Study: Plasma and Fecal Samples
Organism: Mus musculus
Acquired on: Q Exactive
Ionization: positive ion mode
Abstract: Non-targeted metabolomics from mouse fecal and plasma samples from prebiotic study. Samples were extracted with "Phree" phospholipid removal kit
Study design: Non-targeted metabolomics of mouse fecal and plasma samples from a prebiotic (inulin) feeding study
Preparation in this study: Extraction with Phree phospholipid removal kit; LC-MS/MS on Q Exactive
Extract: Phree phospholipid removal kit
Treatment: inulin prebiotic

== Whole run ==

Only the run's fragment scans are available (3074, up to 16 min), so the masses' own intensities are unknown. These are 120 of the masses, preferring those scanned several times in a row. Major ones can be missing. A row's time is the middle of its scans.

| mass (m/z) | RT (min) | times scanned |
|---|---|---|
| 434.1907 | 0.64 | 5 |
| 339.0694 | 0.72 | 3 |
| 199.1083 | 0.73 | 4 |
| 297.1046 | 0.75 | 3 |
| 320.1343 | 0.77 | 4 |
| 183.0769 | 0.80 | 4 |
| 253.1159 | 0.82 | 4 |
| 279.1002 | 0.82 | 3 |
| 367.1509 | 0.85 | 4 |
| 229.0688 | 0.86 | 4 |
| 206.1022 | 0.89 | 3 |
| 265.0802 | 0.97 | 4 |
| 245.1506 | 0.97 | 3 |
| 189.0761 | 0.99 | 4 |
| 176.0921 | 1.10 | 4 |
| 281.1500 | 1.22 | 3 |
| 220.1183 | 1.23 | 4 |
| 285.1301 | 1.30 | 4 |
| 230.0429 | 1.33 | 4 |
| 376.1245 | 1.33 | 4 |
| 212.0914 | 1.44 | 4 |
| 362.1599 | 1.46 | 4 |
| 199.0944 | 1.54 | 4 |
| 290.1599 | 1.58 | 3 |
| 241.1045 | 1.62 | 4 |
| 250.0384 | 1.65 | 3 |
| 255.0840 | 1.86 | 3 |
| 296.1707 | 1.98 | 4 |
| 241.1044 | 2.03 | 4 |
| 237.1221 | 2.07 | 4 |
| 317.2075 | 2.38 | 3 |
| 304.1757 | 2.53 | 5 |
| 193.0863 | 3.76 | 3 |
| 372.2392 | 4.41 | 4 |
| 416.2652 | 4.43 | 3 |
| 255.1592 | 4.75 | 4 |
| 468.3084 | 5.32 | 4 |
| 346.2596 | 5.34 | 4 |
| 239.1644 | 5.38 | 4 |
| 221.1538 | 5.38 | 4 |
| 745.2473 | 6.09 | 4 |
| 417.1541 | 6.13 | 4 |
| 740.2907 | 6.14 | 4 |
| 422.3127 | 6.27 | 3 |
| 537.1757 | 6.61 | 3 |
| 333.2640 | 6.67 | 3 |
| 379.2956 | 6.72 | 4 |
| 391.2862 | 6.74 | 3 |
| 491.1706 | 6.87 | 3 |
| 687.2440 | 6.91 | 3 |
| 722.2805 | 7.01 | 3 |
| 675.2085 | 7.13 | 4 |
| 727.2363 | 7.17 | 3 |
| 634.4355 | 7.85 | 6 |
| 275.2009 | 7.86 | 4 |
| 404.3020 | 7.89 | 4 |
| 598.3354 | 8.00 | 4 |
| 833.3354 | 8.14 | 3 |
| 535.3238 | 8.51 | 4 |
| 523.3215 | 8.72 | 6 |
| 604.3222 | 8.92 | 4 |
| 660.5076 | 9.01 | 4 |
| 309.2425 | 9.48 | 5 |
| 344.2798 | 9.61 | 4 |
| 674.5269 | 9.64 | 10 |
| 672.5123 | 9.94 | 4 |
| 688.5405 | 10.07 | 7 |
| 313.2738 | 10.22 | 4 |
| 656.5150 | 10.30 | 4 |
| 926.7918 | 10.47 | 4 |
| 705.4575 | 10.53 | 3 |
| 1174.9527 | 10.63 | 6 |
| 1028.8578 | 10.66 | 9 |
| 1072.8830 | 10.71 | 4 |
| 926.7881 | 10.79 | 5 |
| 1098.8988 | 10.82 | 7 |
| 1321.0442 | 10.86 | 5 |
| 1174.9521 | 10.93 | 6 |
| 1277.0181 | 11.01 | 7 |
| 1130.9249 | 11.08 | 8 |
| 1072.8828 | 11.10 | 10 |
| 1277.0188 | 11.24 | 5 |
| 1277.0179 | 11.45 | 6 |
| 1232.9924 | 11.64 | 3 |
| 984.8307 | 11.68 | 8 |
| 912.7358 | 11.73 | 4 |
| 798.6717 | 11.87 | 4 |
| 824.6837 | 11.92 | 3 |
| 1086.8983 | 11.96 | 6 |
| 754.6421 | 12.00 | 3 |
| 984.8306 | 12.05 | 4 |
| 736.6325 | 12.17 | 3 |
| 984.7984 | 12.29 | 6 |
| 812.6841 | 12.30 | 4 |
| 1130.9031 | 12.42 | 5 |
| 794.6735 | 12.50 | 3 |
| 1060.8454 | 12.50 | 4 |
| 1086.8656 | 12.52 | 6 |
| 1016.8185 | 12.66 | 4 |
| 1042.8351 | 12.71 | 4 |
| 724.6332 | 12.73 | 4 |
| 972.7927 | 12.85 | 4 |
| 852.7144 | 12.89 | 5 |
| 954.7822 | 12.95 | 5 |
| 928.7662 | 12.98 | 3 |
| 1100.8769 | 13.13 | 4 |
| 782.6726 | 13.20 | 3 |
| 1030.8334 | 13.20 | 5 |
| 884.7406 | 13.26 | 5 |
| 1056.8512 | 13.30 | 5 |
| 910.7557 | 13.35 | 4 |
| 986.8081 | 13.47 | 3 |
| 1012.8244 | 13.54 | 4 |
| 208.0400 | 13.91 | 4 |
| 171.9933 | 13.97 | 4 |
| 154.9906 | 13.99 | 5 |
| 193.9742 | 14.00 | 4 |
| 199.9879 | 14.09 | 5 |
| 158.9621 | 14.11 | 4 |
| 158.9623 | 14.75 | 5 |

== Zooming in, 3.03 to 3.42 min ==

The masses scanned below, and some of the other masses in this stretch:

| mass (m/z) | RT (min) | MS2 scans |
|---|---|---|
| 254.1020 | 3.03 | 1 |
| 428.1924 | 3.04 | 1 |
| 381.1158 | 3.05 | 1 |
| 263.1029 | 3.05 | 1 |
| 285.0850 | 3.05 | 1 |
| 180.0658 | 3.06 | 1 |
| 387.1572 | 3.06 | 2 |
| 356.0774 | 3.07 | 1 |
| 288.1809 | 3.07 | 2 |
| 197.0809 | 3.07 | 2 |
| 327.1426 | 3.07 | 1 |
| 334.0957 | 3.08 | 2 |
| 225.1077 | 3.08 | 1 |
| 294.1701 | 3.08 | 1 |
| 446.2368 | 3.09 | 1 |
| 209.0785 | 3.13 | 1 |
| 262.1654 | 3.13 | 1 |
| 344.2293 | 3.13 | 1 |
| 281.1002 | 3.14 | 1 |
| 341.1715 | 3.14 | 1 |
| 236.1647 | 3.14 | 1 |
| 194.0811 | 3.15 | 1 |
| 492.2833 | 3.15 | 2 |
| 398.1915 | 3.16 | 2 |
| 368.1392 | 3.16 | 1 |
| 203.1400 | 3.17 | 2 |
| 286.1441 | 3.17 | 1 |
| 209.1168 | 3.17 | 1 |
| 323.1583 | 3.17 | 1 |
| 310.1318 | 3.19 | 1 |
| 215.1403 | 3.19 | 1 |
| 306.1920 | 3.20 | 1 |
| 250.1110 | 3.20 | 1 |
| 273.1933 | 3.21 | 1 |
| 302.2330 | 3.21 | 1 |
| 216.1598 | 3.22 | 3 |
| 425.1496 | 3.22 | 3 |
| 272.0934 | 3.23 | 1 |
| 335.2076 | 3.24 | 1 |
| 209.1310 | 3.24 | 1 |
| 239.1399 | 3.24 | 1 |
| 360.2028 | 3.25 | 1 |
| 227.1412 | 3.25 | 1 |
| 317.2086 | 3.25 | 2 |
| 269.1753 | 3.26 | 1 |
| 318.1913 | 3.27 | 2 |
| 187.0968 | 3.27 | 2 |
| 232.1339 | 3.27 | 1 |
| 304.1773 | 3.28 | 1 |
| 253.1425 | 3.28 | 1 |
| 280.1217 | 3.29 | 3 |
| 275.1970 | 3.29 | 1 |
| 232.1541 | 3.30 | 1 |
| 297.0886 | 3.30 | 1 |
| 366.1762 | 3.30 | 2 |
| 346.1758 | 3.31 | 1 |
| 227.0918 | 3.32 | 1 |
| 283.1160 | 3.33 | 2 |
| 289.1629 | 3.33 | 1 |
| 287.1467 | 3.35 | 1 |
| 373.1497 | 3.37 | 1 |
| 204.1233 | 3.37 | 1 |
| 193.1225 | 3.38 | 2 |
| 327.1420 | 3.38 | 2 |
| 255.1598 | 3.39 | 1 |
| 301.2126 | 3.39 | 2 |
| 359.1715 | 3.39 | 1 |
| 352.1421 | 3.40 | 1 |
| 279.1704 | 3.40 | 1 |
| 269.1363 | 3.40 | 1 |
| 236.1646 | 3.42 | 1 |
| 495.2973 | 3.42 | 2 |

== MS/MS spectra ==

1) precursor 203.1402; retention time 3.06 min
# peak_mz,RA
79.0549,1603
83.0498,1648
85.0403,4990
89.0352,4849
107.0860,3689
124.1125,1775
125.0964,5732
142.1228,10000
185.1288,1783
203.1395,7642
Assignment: The ion is C9H19N2O3+.
Annotated peaks:
  79.0549 C6H7+
  83.0498 C5H7O+
  85.0403 C3H5N2O+
  89.0352 C2H5N2O2+
  107.0860 C8H11+
  124.1125 C8H14N+
  125.0964 C8H13O+
  142.1228 C8H16NO+
  185.1288 C9H17N2O2+
  203.1395 C9H19N2O3+ precursor

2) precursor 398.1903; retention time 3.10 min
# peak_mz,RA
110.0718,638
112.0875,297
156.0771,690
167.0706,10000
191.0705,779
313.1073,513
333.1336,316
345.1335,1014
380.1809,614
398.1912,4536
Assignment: Tentative composition C16H29N3NaO7+. This scan alone may not settle the call.
Annotated peaks:
  110.0718 C5H8N3+
  156.0771 C6H10N3O2+
  167.0706 C9H11O3+
  191.0705 C11H11O3+
  380.1809 C16H27N3NaO6+
  398.1912 C16H29N3NaO7+ precursor

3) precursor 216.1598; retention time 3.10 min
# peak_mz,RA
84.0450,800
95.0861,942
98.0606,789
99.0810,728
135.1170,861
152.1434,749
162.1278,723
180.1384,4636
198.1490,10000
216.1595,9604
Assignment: The ion is C11H22NO3+.
Annotated peaks:
  84.0450 C4H6NO+
  95.0861 C7H11+
  98.0606 C5H8NO+
  99.0810 C6H11O+
  135.1170 C10H15+
  152.1434 C10H18N+
  162.1278 C11H16N+
  180.1384 C11H18NO+
  198.1490 C11H20NO2+
  216.1595 C11H22NO3+ precursor

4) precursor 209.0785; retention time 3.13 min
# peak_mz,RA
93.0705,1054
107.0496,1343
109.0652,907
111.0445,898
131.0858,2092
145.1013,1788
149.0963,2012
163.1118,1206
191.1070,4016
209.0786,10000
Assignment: The ion is C9H14NaO4+. This ion alone may not settle the call.

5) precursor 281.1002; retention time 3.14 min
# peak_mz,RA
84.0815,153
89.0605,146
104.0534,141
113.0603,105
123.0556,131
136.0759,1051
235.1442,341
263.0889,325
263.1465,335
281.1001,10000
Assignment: Mass differences fit H2O to 263.0889. Low-mass fragments fit 136.0759 C8H10NO+, 123.0556 C6H7N2O+, 113.0603 C6H9O2+, 89.0605 C4H9O2+, 84.0815 C5H10N+. Possible markers: 136.0759 (tyrosine immonium).

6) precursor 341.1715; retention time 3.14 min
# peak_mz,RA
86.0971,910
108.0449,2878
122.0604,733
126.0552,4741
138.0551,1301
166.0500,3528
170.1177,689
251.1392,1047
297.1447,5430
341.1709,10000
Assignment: Likely metal adduct ion.

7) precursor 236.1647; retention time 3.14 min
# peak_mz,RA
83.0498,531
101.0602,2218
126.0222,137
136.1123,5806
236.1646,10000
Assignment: The ion is C14H22NO2+.
Annotated peaks:
  83.0498 C5H7O+
  101.0602 C5H9O2+
  136.1123 C9H14N+
  236.1646 C14H22NO2+ precursor

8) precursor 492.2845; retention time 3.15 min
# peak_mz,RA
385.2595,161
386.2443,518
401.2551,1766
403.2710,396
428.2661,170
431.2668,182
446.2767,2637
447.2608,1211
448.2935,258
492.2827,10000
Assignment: Likely formula C24H37N5O6 ([M+H]+, ion C24H38N5O6+).
Chance of each structure for C24H37N5O6 [M+H]+:
  35% O=COCN1CCCN2CCN(CC(=O)O)CCCN(CC1)CC(Cc1ccc([N+](=O)[O-])cc1)C2
  65% not listed
Annotated peaks:
  386.2443 C22H32N3O3+
  401.2551 C22H33N4O3+
  403.2710 C22H35N4O3+
  428.2661 C23H34N5O3+
  431.2668 C23H35N4O4+
  446.2767 C23H36N5O4+
  447.2608 C23H35N4O5+
  448.2935 C23H38N5O4+
  492.2827 C24H38N5O6+ precursor

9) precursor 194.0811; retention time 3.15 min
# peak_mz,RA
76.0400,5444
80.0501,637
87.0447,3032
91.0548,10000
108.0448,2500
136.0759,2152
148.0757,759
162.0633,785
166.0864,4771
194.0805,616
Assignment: Likely formula C10H11NO3 ([M+H]+, ion C10H12NO3+).
Chance of each structure for C10H11NO3 [M+H]+:
  28% Phenylacetylglycine, O=C(O)CNC(=O)Cc1ccccc1
  72% not listed
Annotated peaks:
  76.0400 C2H6NO2+
  80.0501 C5H6N+
  87.0447 C4H7O2+
  91.0548 C7H7+
  108.0448 C6H6NO+
  136.0759 C8H10NO+
  148.0757 C9H10NO+
  166.0864 C9H12NO2+
  194.0805 C10H12NO3+ precursor

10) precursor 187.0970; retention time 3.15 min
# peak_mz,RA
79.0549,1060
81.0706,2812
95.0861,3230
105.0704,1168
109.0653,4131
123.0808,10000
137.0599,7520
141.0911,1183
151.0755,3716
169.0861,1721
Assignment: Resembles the [M+H]+ spectrum of a known compound (CC=CC(CC(=O)O)CC(=O)O, m/z 173.0808); the precursor differs by +CH2. Likely C9H14O4, observed as [M+H]+. The link is tentative.
Annotated peaks:
  79.0549 C6H7+
  81.0706 C6H9+
  95.0861 C7H11+
  105.0704 C8H9+
  109.0653 C7H9O+
  123.0808 C8H11O+
  137.0599 C8H9O2+
  141.0911 C8H13O2+
  151.0755 C9H11O2+
  169.0861 C9H13O3+

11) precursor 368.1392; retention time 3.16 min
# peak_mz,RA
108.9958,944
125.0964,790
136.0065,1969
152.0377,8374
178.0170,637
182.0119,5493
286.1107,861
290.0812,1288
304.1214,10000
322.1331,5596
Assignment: Likely formula C14H25NO8S ([M+H]+, ion C14H26NO8S+).
Chance of each structure for C14H25NO8S [M+H]+:
  16% O=C(O)CCCCCCCC(=O)CC(NCCS(=O)(=O)O)C(=O)O (in silico)
  84% not listed
Annotated peaks:
  108.9958 C2H5O3S+
  125.0964 C8H13O+
  136.0065 C3H6NO3S+
  152.0377 C4H10NO3S+
  178.0170 C5H8NO4S+
  182.0119 C4H8NO5S+
  286.1107 C13H20NO4S+
  290.0812 C12H18O6S+•
  304.1214 C13H22NO5S+
  322.1331 C13H24NO6S+

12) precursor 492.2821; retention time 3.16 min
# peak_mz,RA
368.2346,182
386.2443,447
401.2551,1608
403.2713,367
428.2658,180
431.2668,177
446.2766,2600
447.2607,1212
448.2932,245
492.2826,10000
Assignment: Likely formula C24H37N5O6 ([M+H]+, ion C24H38N5O6+).
Chance of each structure for C24H37N5O6 [M+H]+:
  35% O=COCN1CCCN2CCN(CC(=O)O)CCCN(CC1)CC(Cc1ccc([N+](=O)[O-])cc1)C2
  65% not listed
Annotated peaks:
  368.2346 C22H30N3O2+
  386.2443 C22H32N3O3+
  401.2551 C22H33N4O3+
  403.2713 C22H35N4O3+
  428.2658 C23H34N5O3+
  431.2668 C23H35N4O4+
  446.2766 C23H36N5O4+
  447.2607 C23H35N4O5+
  448.2932 C23H38N5O4+
  492.2826 C24H38N5O6+ precursor

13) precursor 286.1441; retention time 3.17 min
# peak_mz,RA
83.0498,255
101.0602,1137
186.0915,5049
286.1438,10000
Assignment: The ion is C17H20NO3+.
Annotated peaks:
  83.0498 C5H7O+
  101.0602 C5H9O2+
  186.0915 C12H12NO+
  286.1438 C17H20NO3+ precursor

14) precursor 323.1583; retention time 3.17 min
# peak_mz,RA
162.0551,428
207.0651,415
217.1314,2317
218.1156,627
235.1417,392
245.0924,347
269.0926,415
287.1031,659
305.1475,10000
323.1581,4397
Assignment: Tentative composition C14H24N2NaO5+.
Annotated peaks:
  162.0551 C9H8NO2+
  207.0651 C11H11O4+
  217.1314 C11H18N2NaO+
  218.1156 C11H17NNaO2+
  305.1475 C14H22N2NaO4+
  323.1581 C14H24N2NaO5+ precursor

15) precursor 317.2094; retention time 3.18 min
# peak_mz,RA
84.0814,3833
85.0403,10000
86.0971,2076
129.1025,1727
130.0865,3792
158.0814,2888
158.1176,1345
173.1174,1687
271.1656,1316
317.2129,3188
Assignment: Low-mass fragments fit 129.1025 C6H13N2O+, 86.0971 C5H12N+, 85.0403 C3H5N2O+, 84.0814 C5H10N+. Possible markers: 86.0971 (leucine or isoleucine immonium), 84.0814 (lysine or pipecolate immonium).

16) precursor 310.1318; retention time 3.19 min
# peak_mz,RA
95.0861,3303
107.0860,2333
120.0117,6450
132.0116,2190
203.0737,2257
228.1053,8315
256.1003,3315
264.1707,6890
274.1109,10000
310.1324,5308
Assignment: Likely formula C12H23NO6S ([M+H]+, ion C12H24NO6S+).
Annotated peaks:
  95.0861 C7H11+
  107.0860 C8H11+
  120.0117 C3H6NO2S+
  132.0116 C4H6NO2S+
  203.0737 C9H15O3S+
  228.1053 C11H18NO2S+
  256.1003 C12H18NO3S+
  274.1109 C12H20NO4S+
  310.1324 C12H24NO6S+ precursor

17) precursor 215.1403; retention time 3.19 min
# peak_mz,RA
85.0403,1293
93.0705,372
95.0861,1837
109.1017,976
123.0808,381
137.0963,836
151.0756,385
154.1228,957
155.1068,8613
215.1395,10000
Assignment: Tentative composition C10H19N2O3+.
Annotated peaks:
  85.0403 C3H5N2O+
  93.0705 C7H9+
  95.0861 C7H11+
  109.1017 C8H13+
  123.0808 C8H11O+
  137.0963 C9H13O+
  151.0756 C9H11O2+
  154.1228 C9H16NO+
  155.1068 C9H15O2+
  215.1395 C10H19N2O3+ precursor

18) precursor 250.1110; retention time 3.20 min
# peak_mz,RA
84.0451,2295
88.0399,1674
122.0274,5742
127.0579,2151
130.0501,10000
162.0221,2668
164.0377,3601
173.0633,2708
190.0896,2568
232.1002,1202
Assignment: Likely formula C10H19NO4S ([M+H]+, ion C10H20NO4S+). Likely class: Carboxylic acids and derivatives.
Chance of each structure for C10H19NO4S [M+H]+:
  15% CCCC(O)CSCC(NC(C)=O)C(=O)O (in silico)
  4% CC(=O)NC(CSCCC(C)(C)O)C(=O)O
  81% not listed
Annotated peaks:
  84.0451 C4H6NO+
  88.0399 C3H6NO2+
  122.0274 C3H8NO2S+
  127.0579 C7H11S+
  130.0501 C5H8NO3+
  162.0221 C5H8NO3S+
  164.0377 C5H10NO3S+
  173.0633 C8H13O2S+
  190.0896 C8H16NO2S+
  232.1002 C10H18NO3S+

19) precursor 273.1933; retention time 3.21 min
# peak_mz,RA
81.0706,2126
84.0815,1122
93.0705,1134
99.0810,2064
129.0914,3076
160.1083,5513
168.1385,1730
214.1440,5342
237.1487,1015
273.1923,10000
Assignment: Tentative composition C12H25N4O3+. This scan alone may not settle the call.
Chance of each structure for C12H24N4O3 [M+H]+:
  11% CCC(C)C(NC(=O)CCCCNC(=N)N)C(=O)O (in silico)
  3% CC(C)CC(NC(=O)CCCCNC(=N)N)C(=O)O (in silico)
  86% not listed
Annotated peaks:
  81.0706 C6H9+
  84.0815 C5H10N+
  93.0705 C7H9+
  99.0810 C6H11O+
  129.0914 C7H13O2+
  160.1083 C6H14N3O2+
  168.1385 C10H18NO+
  214.1440 C11H20NO3+
  237.1487 C12H19N3O2+•
  273.1923 C12H25N4O3+ precursor

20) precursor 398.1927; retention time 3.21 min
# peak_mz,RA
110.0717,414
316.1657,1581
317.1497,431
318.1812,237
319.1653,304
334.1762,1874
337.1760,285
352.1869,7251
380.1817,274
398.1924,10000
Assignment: Tentative composition C18H28N3O7+.
Annotated peaks:
  110.0717 C5H8N3+
  316.1657 C17H22N3O3+
  317.1497 C17H21N2O4+
  319.1653 C17H23N2O4+
  334.1762 C17H24N3O4+
  352.1869 C17H26N3O5+
  398.1924 C18H28N3O7+ precursor

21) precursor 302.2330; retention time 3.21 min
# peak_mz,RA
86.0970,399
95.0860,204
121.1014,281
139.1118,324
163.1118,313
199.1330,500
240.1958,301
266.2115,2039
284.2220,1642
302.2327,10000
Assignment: Likely formula C16H31NO4 ([M+H]+, ion C16H32NO4+).
Annotated peaks:
  86.0970 C5H12N+
  95.0860 C7H11+
  121.1014 C9H13+
  139.1118 C9H15O+
  163.1118 C11H15O+
  199.1330 C11H19O3+
  240.1958 C14H26NO2+
  266.2115 C16H28NO2+
  284.2220 C16H30NO3+
  302.2327 C16H32NO4+ precursor

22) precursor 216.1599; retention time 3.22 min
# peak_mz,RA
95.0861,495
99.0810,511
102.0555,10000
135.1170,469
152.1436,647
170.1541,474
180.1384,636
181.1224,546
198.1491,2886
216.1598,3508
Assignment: The ion is C11H22NO3+.
Annotated peaks:
  95.0861 C7H11+
  99.0810 C6H11O+
  102.0555 C4H8NO2+
  135.1170 C10H15+
  152.1436 C10H18N+
  170.1541 C10H20NO+
  180.1384 C11H18NO+
  181.1224 C11H17O2+
  198.1491 C11H20NO2+
  216.1598 C11H22NO3+ precursor

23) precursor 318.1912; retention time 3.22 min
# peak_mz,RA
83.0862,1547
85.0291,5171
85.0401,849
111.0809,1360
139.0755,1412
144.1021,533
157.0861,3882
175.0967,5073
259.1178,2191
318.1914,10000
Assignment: Tentatively the lipid CAR 8:1;O2 (C15H27NO6, [M+H]+).
Annotated peaks:
  83.0862 C6H11+
  85.0291 C4H5O2+
  111.0809 C7H11O+
  139.0755 C8H11O2+
  144.1021 C7H14NO2+
  157.0861 C8H13O3+
  175.0967 C8H15O4+
  259.1178 C12H19O6+
  318.1914 C15H28NO6+ precursor

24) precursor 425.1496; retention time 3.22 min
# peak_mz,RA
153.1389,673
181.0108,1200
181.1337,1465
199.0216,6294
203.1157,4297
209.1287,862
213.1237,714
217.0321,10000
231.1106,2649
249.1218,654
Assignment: Low-mass fragments fit 153.1389 C9H17N2+. Formula candidates: C18H25N4O6S+, score 0.35.

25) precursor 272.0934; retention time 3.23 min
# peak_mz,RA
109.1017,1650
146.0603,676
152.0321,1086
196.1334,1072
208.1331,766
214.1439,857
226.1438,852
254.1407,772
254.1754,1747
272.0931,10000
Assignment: Elutes with scan 18, and together they fit one molecule, C10H19NO4S, as [M+H]+ there and [M+Na]+ here. Without that clue: Unknown.

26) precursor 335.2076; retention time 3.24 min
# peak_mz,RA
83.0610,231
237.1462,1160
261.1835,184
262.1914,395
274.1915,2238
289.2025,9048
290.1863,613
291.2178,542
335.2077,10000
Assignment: Mass differences fit CH2O2 to 289.2025. Formula candidates: C17H27N4O3+, score 0.69; C16H31O7+, score 0.30. If right, neutral C17H26N4O3, [M+H]+. Under C17H27N4O3+: fragments: 291.2178 C16H27N4O+, 290.1863 C16H24N3O2+, 289.2025 C16H25N4O+, 274.1915 C16H24N3O+, 262.1914 C15H24N3O+.

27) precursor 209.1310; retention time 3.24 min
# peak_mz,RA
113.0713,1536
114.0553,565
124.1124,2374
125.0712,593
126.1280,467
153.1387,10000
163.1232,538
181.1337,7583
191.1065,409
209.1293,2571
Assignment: Unassigned.

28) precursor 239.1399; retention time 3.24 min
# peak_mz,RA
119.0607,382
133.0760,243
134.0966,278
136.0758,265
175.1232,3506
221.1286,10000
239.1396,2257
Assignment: Likely formula C12H18N2O3 ([M+H]+, ion C12H19N2O3+).
Annotated peaks:
  175.1232 C11H15N2+
  221.1286 C12H17N2O2+
  239.1396 C12H19N2O3+ precursor

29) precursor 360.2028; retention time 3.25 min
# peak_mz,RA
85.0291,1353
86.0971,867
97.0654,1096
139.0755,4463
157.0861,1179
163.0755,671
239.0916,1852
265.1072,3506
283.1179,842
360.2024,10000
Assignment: Likely formula C17H29NO7 ([M+H]+, ion C17H30NO7+). Likely class: Fatty Acyls.
Annotated peaks:
  85.0291 C4H5O2+
  86.0971 C5H12N+
  97.0654 C6H9O+
  139.0755 C8H11O2+
  157.0861 C8H13O3+
  163.0755 C10H11O2+
  265.1072 C14H17O5+
  283.1179 C14H19O6+
  360.2024 C17H30NO7+ precursor

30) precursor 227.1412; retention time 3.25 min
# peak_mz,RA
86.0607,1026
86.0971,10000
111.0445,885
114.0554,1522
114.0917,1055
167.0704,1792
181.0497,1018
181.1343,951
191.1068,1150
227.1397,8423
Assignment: Likely formula C11H18N2O3 ([M+H]+, ion C11H19N2O3+).
Annotated peaks:
  86.0607 C4H8NO+
  86.0971 C5H12N+
  111.0445 C6H7O2+
  114.0554 C5H8NO2+
  114.0917 C6H12NO+
  167.0704 C9H11O3+
  181.1343 C10H17N2O+
  227.1397 C11H19N2O3+ precursor

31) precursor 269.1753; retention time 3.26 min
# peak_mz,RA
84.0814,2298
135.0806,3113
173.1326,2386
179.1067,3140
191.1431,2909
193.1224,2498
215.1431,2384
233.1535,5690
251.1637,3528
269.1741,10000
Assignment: Mass differences fit 2 H2O to 233.1535, 3 H2O to 215.1431. Low-mass fragments fit 84.0814 C5H10N+. Possible markers: 84.0814 (lysine or pipecolate immonium).

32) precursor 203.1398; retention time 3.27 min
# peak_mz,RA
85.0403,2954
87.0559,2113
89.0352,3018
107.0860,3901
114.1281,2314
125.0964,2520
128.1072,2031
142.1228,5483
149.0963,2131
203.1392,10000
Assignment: Likely formula C9H18N2O3 ([M+H]+, ion C9H19N2O3+).
Annotated peaks:
  85.0403 C3H5N2O+
  87.0559 C3H7N2O+
  89.0352 C2H5N2O2+
  107.0860 C8H11+
  114.1281 C7H16N+
  125.0964 C8H13O+
  128.1072 C7H14NO+
  142.1228 C8H16NO+
  203.1392 C9H19N2O3+ precursor

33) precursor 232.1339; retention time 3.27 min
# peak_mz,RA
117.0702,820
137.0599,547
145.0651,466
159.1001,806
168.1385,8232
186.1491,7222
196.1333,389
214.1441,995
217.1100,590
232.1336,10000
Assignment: Tentative composition C14H18NO2+.

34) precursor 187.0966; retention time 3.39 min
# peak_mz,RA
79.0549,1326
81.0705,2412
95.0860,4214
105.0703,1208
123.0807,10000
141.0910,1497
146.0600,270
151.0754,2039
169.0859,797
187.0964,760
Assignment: The ion is C9H15O4+.
Annotated peaks:
  79.0549 C6H7+
  81.0705 C6H9+
  95.0860 C7H11+
  105.0703 C8H9+
  123.0807 C8H11O+
  141.0910 C8H13O2+
  151.0754 C9H11O2+
  169.0859 C9H13O3+
  187.0964 C9H15O4+ precursor

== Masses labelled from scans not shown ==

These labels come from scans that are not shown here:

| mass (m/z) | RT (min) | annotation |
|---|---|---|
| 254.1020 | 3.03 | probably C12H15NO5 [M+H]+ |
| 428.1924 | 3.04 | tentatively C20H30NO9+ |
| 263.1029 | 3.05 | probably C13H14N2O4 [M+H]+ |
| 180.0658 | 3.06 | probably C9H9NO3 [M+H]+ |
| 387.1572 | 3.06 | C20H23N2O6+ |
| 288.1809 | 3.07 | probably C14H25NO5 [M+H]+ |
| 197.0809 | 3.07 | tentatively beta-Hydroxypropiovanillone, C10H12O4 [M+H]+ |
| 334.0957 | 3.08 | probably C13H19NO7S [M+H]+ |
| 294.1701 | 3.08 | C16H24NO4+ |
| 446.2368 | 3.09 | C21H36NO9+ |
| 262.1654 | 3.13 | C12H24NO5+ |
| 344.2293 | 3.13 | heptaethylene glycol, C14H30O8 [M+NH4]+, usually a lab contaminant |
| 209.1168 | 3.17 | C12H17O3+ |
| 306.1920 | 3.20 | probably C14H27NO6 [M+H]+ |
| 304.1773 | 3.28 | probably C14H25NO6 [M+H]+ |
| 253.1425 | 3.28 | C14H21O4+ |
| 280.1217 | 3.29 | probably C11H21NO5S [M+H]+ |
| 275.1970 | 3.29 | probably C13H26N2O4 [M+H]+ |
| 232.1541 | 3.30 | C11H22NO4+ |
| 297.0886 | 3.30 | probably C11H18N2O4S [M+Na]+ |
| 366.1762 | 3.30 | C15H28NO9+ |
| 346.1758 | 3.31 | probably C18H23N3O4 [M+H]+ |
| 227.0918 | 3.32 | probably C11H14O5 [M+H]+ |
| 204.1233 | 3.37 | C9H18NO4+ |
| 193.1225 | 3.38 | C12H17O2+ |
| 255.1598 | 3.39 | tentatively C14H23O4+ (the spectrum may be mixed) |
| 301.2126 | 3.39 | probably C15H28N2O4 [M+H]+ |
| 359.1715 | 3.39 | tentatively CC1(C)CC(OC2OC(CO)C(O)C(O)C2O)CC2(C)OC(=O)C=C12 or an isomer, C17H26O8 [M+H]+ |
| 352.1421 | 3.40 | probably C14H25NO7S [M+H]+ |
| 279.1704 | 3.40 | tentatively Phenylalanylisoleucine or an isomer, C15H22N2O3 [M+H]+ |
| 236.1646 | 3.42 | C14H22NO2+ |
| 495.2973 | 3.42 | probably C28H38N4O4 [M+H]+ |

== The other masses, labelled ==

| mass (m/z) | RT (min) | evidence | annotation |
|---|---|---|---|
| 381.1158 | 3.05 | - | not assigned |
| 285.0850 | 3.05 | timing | probably [M+Na]+ of the molecule that gives 263.1029 (C13H14N2O4) |
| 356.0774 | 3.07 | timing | probably [M+Na]+ of the molecule that gives 334.0957 (C13H19NO7S) |
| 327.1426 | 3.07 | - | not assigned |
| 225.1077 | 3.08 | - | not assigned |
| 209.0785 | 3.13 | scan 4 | probably C9H14NaO4+ |
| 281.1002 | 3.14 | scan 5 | not assigned |
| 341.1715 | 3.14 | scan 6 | probably a metal adduct ion |
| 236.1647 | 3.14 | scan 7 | C14H22NO2+ |
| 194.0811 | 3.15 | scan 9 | probably C10H11NO3 [M+H]+ |
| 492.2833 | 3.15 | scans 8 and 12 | probably C24H37N5O6 [M+H]+ |
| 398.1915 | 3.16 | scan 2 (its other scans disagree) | tentatively C16H29N3NaO7+ |
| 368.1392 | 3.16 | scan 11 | probably C14H25NO8S [M+H]+ |
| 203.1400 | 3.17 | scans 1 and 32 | probably C9H18N2O3 [M+H]+ |
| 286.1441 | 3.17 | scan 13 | C17H20NO3+ |
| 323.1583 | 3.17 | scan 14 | tentatively C14H24N2NaO5+ |
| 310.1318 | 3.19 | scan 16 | probably C12H23NO6S [M+H]+ |
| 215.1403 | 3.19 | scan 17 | tentatively C10H19N2O3+ |
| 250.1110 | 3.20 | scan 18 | probably C10H19NO4S [M+H]+ |
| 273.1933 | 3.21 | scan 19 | tentatively C12H25N4O3+ |
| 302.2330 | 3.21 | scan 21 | probably C16H31NO4 [M+H]+ |
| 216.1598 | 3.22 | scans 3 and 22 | C11H22NO3+ |
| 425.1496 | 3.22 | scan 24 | not assigned |
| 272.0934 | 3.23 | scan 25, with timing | probably [M+Na]+ of the molecule that gives 250.1110 (C10H19NO4S) |
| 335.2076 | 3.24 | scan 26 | not assigned |
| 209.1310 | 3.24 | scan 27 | not assigned |
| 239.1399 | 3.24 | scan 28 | probably C12H18N2O3 [M+H]+ |
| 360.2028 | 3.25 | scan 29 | probably C17H29NO7 [M+H]+ |
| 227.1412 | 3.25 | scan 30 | probably C11H18N2O3 [M+H]+ |
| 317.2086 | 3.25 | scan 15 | not assigned |
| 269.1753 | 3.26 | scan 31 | not assigned |
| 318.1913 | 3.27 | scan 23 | tentatively CAR 8:1;O2, C15H27NO6 [M+H]+ |
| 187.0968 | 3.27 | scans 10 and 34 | probably C9H14O4 [M+H]+ |
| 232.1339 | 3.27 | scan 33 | tentatively C14H18NO2+ |
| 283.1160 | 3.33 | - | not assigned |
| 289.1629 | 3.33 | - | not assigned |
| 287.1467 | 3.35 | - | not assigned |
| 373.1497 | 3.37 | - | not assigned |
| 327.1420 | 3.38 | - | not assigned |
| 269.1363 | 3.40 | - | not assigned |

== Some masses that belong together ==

- At 3.05 min, 2 masses probably come from one molecule, C13H14N2O4: 263.1029 [M+H]+ and 285.0850 [M+Na]+.
- At 3.08 min, 2 masses probably come from one molecule, C13H19NO7S: 334.0957 [M+H]+ and 356.0774 [M+Na]+.
- At 3.20 min, 2 masses probably come from one molecule, C10H19NO4S: 250.1110 [M+H]+ and 272.0934 [M+Na]+.